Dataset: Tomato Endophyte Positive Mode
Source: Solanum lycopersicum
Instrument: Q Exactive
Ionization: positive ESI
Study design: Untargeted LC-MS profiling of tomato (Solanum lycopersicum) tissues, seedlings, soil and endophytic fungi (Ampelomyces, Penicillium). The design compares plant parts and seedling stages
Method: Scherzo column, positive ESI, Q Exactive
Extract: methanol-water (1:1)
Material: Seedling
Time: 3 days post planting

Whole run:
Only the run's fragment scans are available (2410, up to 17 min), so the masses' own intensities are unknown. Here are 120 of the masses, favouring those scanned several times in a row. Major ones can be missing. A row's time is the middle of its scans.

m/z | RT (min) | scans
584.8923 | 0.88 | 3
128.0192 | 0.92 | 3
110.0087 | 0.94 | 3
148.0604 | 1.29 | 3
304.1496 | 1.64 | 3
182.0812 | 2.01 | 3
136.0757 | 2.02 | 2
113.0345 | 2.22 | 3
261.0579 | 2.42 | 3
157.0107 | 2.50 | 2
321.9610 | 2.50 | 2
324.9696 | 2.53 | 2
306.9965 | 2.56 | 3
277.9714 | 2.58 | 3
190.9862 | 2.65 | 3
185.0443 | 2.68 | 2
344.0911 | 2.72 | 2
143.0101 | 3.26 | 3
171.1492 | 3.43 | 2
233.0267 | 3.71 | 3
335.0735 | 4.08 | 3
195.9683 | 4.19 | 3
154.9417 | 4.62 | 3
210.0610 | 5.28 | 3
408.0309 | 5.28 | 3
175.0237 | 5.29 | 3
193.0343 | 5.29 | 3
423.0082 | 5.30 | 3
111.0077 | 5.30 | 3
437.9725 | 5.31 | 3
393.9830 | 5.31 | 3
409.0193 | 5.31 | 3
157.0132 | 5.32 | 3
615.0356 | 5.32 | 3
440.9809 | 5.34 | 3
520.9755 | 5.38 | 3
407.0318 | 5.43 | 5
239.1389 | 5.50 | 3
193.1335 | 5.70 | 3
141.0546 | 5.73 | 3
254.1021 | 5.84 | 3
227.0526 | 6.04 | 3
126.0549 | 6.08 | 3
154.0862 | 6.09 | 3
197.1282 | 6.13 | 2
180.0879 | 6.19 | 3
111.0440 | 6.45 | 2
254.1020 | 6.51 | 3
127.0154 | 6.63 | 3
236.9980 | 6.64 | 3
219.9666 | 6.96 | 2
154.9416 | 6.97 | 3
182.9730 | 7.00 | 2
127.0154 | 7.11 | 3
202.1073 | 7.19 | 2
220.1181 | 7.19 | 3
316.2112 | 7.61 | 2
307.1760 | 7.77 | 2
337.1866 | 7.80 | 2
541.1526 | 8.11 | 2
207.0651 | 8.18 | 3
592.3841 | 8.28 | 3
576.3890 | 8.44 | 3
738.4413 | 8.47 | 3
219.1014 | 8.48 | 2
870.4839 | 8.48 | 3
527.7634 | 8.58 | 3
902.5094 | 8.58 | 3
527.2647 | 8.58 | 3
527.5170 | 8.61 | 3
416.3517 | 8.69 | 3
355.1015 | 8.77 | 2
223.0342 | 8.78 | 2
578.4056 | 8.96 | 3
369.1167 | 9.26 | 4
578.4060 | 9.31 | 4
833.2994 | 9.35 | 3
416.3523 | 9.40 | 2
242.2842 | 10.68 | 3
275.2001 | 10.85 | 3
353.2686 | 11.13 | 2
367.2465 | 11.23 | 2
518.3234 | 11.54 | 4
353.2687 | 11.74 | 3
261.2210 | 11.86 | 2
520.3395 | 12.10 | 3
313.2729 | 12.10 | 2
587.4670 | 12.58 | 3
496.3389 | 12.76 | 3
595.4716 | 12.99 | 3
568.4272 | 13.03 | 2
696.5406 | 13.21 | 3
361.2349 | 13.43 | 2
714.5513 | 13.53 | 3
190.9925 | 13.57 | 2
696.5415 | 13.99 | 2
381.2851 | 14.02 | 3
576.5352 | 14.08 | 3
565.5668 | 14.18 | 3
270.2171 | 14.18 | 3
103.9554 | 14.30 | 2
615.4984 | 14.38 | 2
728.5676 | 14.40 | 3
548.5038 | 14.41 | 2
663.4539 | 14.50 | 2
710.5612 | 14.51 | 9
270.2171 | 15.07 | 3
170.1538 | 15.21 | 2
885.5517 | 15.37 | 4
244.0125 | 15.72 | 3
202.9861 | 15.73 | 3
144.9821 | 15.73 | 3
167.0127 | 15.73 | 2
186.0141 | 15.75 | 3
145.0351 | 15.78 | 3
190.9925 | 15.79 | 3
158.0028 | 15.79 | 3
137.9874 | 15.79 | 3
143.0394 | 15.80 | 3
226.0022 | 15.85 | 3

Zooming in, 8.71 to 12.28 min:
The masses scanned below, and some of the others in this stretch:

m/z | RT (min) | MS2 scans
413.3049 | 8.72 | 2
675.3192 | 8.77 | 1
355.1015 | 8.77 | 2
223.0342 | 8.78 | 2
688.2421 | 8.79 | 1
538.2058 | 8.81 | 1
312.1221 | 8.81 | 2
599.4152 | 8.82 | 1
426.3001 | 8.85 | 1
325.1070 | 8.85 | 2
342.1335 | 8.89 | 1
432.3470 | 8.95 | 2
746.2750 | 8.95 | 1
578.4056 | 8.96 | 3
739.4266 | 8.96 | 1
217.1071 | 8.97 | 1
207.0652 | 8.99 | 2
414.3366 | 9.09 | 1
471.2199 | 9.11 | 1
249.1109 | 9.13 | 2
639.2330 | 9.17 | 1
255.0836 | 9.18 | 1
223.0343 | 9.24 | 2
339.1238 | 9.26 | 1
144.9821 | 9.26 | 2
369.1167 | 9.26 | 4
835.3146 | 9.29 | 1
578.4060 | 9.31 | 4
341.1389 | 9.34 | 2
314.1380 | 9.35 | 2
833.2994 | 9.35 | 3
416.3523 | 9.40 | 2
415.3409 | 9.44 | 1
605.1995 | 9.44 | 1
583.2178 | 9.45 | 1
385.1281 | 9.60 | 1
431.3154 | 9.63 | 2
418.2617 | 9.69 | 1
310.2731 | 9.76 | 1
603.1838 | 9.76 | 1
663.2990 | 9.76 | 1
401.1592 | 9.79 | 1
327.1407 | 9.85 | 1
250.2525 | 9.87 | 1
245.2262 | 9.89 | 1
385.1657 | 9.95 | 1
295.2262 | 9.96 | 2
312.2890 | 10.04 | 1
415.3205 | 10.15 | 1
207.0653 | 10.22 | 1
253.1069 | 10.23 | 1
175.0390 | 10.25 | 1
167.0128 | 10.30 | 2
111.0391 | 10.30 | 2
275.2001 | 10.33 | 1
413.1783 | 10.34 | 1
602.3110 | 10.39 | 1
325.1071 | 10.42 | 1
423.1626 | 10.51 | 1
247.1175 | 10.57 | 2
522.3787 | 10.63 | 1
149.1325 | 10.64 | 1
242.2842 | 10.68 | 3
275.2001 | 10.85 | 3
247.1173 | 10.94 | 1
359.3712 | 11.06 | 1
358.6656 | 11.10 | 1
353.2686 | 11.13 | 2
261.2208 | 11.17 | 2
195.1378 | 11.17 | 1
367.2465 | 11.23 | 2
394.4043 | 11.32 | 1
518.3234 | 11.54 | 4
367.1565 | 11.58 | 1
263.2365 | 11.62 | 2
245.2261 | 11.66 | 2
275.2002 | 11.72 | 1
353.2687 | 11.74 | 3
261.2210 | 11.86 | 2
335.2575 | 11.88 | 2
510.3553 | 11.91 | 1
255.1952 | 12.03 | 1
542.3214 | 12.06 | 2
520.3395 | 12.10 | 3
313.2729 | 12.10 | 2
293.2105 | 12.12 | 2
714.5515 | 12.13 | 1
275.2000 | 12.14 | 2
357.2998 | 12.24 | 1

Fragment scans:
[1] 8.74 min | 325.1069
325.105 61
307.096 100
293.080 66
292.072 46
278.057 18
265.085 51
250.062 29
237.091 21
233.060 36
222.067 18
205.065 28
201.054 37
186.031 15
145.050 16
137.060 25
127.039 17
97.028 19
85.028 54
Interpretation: Ion formula C19H17O5+; adduct and structure open.

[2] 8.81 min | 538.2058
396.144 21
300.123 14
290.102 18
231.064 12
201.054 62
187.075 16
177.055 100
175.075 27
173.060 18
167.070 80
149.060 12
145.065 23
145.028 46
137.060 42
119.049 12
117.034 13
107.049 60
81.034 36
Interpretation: C29H32NO9+; most likely C29H31NO9 as [M+H]+. No structure assigned.

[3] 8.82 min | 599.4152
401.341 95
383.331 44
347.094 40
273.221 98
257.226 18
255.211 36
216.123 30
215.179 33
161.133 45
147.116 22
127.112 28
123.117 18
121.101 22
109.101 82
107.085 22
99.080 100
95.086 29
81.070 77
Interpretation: C33H59O9+; most likely C33H58O9 as [M+H]+. No structure assigned. Likely class: Steroids and steroid derivatives.
Chance of each structure for C33H58O9 [M+H]+: CC(CCC(O)C(C)C1C(O)CC2C3CCC4CC(O)CCC4(C)C3CCC21C)COC1OC(CO)C(O)C(O)C1O (in silico), p=0.12; something else, p=0.88

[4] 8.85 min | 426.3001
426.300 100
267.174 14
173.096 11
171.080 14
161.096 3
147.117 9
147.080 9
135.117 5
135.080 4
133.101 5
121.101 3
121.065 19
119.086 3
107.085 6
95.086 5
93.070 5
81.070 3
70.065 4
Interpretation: Ion formula C27H40NO3+; adduct and structure open.

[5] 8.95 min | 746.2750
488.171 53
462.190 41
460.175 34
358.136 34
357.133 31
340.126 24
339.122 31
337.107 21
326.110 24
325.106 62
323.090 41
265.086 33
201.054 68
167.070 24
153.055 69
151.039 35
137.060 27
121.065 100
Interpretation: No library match. Tentative formulas, best first: C47H40NO8+, score 0.10. Small ions: 153.055 C8H9O3+, 121.065 C8H9O+.

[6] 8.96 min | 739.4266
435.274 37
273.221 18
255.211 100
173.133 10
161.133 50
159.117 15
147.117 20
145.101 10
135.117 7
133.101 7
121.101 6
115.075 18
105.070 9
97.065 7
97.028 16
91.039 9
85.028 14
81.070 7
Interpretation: Ion formula C39H63O13+; adduct and structure open. Likely class: Steroids and steroid derivatives.

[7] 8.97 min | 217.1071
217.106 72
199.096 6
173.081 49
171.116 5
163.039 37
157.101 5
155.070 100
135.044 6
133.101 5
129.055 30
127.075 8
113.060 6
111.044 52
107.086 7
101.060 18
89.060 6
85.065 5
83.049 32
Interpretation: Tentative composition C10H17O5+.

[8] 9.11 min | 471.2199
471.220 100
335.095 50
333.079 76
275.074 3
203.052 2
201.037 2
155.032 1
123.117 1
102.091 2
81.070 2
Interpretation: C21H36NaO10+; most likely C21H36O10 as [M+Na]+. No structure assigned.
Chance of each structure for C21H36O10 [M+Na]+: CC(C)=CCCC(C)=CCOC1OC(COC2OC(CO)C(O)C2O)C(O)C(O)C1O, p=0.09; Linalyl beta-vicianoside, C=CC(C)(CCC=C(C)C)OC1OC(COC2OCC(O)C(O)C2O)C(O)C(O)C1O, p=0.06; C=CC(C)(CCC=C(C)C)OC1OC(COC2OC(CO)C(O)C2O)C(O)C(O)C1O, p=0.05; C=CC(C)(CCC=C(C)C)OC1OC(COC2OCC(O)(CO)C2O)C(O)C(O)C1O, p=0.04; something else, p=0.76

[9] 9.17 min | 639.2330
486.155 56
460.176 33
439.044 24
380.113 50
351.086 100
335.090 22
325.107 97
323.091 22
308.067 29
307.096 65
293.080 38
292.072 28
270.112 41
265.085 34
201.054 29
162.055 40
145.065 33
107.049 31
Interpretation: C36H35N2O9+; most likely C36H34N2O9 as [M+H]+. No structure assigned.
Chance of each structure for C36H34N2O9 [M+H]+: COc1cc(C2Oc3c(OC)cc(C=CC(=O)NC=Cc4ccc(O)cc4)cc3C2C(=O)NCC(O)c2ccc(O)cc2)ccc1O (in silico), p=0.15; something else, p=0.85

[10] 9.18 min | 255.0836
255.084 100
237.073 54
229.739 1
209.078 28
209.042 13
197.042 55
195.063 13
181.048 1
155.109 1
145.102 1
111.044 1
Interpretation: C10H16NaO6+; most likely C10H16O6 as [M+Na]+. No structure assigned.

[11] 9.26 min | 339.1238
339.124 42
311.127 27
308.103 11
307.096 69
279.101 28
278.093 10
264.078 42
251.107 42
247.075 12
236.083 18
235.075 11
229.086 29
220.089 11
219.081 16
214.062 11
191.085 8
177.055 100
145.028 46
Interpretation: Ion formula C20H19O5+; adduct and structure open.

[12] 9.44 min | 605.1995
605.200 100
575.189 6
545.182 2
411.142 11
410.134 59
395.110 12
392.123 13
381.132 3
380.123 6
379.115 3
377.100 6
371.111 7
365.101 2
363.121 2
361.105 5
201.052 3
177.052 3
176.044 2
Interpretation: C31H34NaO11+; most likely C31H34O11 as [M+Na]+. No structure assigned. Likely class: 2-arylbenzofuran flavonoids.
Chance of each structure for C31H34O11 [M+Na]+: COc1cc(C(=O)C(CO)Oc2c(OC)cc(C3Oc4c(OC)cc(C=CCO)cc4C3CO)cc2OC)ccc1O (in silico), p=0.18; something else, p=0.82

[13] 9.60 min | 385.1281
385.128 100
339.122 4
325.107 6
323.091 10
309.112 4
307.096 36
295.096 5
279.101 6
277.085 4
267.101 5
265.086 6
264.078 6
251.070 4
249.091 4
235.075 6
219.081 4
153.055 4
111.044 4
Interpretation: Ion formula C21H21O7+; adduct and structure open.

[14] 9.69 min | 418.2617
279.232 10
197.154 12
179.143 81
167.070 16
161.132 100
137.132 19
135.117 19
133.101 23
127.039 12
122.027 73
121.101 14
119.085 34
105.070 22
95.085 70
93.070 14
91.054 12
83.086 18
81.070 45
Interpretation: C21H40NO5S+; most likely C21H39NO5S as [M+H]+. No structure assigned.

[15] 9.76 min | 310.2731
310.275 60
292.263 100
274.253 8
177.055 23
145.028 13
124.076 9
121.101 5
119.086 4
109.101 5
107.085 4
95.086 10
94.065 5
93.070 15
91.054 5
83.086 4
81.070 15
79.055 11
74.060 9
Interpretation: Ion formula C19H36NO2+; adduct and structure open.

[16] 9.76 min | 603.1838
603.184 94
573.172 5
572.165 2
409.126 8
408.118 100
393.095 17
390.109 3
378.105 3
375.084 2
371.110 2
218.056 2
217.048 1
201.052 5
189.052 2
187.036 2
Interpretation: C31H32NaO11+; most likely C31H32O11 as [M+Na]+. No structure assigned.
Chance of each structure for C31H32O11 [M+Na]+: COc1cc(C(=O)C(CO)Oc2c(OC)cc(C3Oc4c(OC)cc(C=CC=O)cc4C3CO)cc2OC)ccc1O (in silico), p=0.16; something else, p=0.84

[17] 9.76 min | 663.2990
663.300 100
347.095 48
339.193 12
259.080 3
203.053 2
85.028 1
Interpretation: C32H48NaO13+; most likely C32H48O13 as [M+Na]+. No structure assigned.

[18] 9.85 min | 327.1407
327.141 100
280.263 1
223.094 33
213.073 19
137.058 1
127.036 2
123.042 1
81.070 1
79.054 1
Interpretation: C14H24NaO7+; most likely C14H24O7 as [M+Na]+. No structure assigned.
Chance of each structure for C14H24O7 [M+Na]+: CCOC(=O)CC(C)OC(=O)CC(C)OC(=O)CC(C)O, p=0.35; something else, p=0.65

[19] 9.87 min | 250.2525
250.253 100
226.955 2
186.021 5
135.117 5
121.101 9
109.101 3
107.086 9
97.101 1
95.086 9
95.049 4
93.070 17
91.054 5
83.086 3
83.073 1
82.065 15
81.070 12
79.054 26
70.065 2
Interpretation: Ion formula C17H32N+; adduct and structure open.

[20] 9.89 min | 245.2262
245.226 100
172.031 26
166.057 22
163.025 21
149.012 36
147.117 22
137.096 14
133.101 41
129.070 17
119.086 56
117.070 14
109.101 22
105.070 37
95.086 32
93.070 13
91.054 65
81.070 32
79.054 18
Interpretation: Ion formula C18H29+; adduct and structure open.

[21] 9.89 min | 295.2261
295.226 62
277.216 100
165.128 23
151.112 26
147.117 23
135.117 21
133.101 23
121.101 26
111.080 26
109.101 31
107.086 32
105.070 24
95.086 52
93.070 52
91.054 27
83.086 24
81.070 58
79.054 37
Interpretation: Ion formula C18H31O3+; adduct and structure open.

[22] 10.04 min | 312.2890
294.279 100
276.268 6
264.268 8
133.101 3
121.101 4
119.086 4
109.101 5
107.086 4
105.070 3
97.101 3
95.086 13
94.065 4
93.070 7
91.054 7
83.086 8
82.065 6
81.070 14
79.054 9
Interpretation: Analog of SPB 17:1;O2; mass difference +26.0157, +C2H2. Ion C19H38NO2+, neutral C19H37NO2. Reads as C2H2 more (two carbons and a double bond). Treat the relationship as a lead only.

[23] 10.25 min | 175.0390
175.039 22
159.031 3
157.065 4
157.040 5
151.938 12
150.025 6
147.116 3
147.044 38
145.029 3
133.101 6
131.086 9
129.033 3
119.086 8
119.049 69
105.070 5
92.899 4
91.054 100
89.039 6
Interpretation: Ion formula C10H7O3+; adduct and structure open. Possibly formed in the source.

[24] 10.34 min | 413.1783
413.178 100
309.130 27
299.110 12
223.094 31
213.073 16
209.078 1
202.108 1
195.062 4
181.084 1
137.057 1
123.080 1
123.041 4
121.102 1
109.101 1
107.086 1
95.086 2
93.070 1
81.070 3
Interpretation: C18H30NaO9+; most likely C18H30O9 as [M+Na]+. No structure assigned.
Chance of each structure for C18H30O9 [M+Na]+: CCOC(=O)CC(C)OC(=O)CC(C)OC(=O)CC(C)OC(=O)CC(C)O (in silico), p=0.16; something else, p=0.84

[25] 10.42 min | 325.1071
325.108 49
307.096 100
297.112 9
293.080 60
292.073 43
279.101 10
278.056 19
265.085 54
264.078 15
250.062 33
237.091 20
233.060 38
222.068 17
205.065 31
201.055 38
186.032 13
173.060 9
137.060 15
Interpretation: Ion formula C19H17O5+; adduct and structure open.

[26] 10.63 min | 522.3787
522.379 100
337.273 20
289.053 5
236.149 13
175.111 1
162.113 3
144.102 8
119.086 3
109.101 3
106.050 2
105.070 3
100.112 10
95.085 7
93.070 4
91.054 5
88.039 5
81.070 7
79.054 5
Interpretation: LDGTS 20:4, C30H51NO6, [M+H]+; lyso-DGTS or lyso-DGTA betaine lipid by its class-specific fragments.

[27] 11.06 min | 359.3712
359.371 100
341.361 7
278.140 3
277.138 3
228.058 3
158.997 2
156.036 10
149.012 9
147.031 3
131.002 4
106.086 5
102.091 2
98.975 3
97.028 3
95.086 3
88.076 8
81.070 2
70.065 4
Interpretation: Tentative composition C22H48NO2+. What was isolated is the M+1 isotope of that ion.

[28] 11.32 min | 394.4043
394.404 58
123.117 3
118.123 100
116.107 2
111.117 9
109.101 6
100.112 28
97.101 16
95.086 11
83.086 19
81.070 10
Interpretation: Tentative composition C26H52NO+.

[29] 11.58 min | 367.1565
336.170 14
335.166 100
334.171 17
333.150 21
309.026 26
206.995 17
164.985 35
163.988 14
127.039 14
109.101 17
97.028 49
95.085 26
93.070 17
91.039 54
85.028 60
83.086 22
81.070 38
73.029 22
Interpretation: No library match. Tentative formulas, best first: C19H27O5S+, score 0.11. Small ions: 97.028 C5H5O2+, 95.085 C7H11+, 91.039 C3H7O3+, 85.028 C4H5O2+, 81.070 C6H9+.

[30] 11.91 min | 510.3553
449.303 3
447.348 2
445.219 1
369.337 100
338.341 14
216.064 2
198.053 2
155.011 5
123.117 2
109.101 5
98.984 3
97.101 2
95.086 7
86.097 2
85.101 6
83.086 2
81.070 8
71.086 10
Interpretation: Lipid: LPE 20:0 (C25H52NO7P, [M+H]+).

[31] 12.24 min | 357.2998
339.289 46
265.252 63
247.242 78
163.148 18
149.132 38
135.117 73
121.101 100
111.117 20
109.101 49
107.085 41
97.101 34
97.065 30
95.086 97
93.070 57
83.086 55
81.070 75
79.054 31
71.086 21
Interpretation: [M+H]+ of MG 18:1, C21H40O4; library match, given at the level the spectrum supports.

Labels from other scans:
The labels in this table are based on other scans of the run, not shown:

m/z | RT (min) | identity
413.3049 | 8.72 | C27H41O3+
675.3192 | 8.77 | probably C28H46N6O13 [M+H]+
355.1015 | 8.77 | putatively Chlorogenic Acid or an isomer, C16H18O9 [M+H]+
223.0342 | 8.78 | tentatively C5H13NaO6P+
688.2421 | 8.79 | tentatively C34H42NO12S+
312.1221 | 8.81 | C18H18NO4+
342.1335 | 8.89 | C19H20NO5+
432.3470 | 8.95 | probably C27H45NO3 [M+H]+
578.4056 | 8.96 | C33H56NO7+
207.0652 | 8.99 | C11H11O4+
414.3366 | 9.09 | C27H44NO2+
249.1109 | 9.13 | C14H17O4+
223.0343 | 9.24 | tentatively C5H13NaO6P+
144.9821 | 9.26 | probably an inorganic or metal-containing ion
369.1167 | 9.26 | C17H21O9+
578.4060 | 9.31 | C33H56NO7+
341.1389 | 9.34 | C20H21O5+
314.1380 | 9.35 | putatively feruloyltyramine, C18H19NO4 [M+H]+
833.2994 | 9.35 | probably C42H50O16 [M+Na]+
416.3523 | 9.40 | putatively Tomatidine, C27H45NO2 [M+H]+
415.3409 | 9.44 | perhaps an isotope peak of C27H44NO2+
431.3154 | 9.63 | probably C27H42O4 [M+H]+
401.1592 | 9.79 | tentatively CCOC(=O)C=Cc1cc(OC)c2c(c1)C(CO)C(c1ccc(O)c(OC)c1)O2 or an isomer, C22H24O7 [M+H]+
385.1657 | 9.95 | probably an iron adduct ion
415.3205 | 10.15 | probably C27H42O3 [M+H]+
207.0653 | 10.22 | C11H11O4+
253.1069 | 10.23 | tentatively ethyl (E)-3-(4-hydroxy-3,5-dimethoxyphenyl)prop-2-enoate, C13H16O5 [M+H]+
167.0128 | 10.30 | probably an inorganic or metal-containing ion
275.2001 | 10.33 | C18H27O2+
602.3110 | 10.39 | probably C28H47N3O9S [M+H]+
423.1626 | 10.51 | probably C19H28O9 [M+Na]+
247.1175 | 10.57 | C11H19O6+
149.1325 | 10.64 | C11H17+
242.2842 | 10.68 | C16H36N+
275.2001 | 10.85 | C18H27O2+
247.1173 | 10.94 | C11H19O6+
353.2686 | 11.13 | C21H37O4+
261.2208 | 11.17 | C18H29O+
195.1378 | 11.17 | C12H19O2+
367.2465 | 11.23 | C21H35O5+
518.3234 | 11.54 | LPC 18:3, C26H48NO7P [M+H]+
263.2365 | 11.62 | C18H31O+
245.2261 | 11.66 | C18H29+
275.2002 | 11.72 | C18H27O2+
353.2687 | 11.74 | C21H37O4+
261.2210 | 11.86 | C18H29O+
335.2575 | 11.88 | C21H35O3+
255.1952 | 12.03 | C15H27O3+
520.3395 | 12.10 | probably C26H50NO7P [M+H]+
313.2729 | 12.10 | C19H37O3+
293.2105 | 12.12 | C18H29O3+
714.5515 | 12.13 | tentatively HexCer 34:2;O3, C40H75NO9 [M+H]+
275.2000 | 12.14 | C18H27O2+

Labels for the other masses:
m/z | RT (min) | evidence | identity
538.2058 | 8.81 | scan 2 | probably C29H31NO9 [M+H]+
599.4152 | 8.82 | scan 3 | probably C33H58O9 [M+H]+
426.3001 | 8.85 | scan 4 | C27H40NO3+
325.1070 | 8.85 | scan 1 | C19H17O5+
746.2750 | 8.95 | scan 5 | no label
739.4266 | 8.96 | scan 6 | C39H63O13+
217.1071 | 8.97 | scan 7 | tentatively C10H17O5+
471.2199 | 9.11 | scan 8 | probably C21H36O10 [M+Na]+
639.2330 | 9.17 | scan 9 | probably C36H34N2O9 [M+H]+
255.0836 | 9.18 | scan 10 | probably C10H16O6 [M+Na]+
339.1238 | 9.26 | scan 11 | C20H19O5+
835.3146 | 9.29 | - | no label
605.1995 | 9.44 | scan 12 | probably C31H34O11 [M+Na]+
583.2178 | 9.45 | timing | probably [M+H]+ of the molecule that gives 605.1995 (C31H34O11)
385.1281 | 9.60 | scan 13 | C21H21O7+
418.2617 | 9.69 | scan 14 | probably C21H39NO5S [M+H]+
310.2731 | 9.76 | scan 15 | C19H36NO2+
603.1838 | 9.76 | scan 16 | probably C31H32O11 [M+Na]+
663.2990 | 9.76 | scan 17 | probably C32H48O13 [M+Na]+
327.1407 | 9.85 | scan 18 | probably C14H24O7 [M+Na]+
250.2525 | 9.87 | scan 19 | C17H32N+
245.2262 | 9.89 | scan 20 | C18H29+
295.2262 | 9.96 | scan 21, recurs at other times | C18H31O3+ (perhaps background, or a peak's tail)
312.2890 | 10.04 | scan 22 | C19H38NO2+
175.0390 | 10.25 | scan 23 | C10H7O3+
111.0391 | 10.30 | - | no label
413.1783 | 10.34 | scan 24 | probably C18H30O9 [M+Na]+
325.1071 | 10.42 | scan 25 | C19H17O5+
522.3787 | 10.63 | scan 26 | LDGTS 20:4, C30H51NO6 [M+H]+
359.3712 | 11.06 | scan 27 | perhaps an isotope peak of C22H48NO2+
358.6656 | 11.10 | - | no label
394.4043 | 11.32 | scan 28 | tentatively C26H52NO+
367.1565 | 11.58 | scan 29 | no label
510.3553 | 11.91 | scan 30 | LPE 20:0, C25H52NO7P [M+H]+
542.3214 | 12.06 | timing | probably [M+Na]+ of the molecule that gives 520.3395 (C26H50NO7P)
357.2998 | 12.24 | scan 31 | putatively MG 18:1, C21H40O4 [M+H]+

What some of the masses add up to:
- At 9.44 min, 2 masses probably come from one molecule, C31H34O11: 605.1995 [M+Na]+ and 583.2178 [M+H]+.
- At 12.10 min, 2 masses probably come from one molecule, C26H50NO7P: 520.3395 [M+H]+ and 542.3214 [M+Na]+.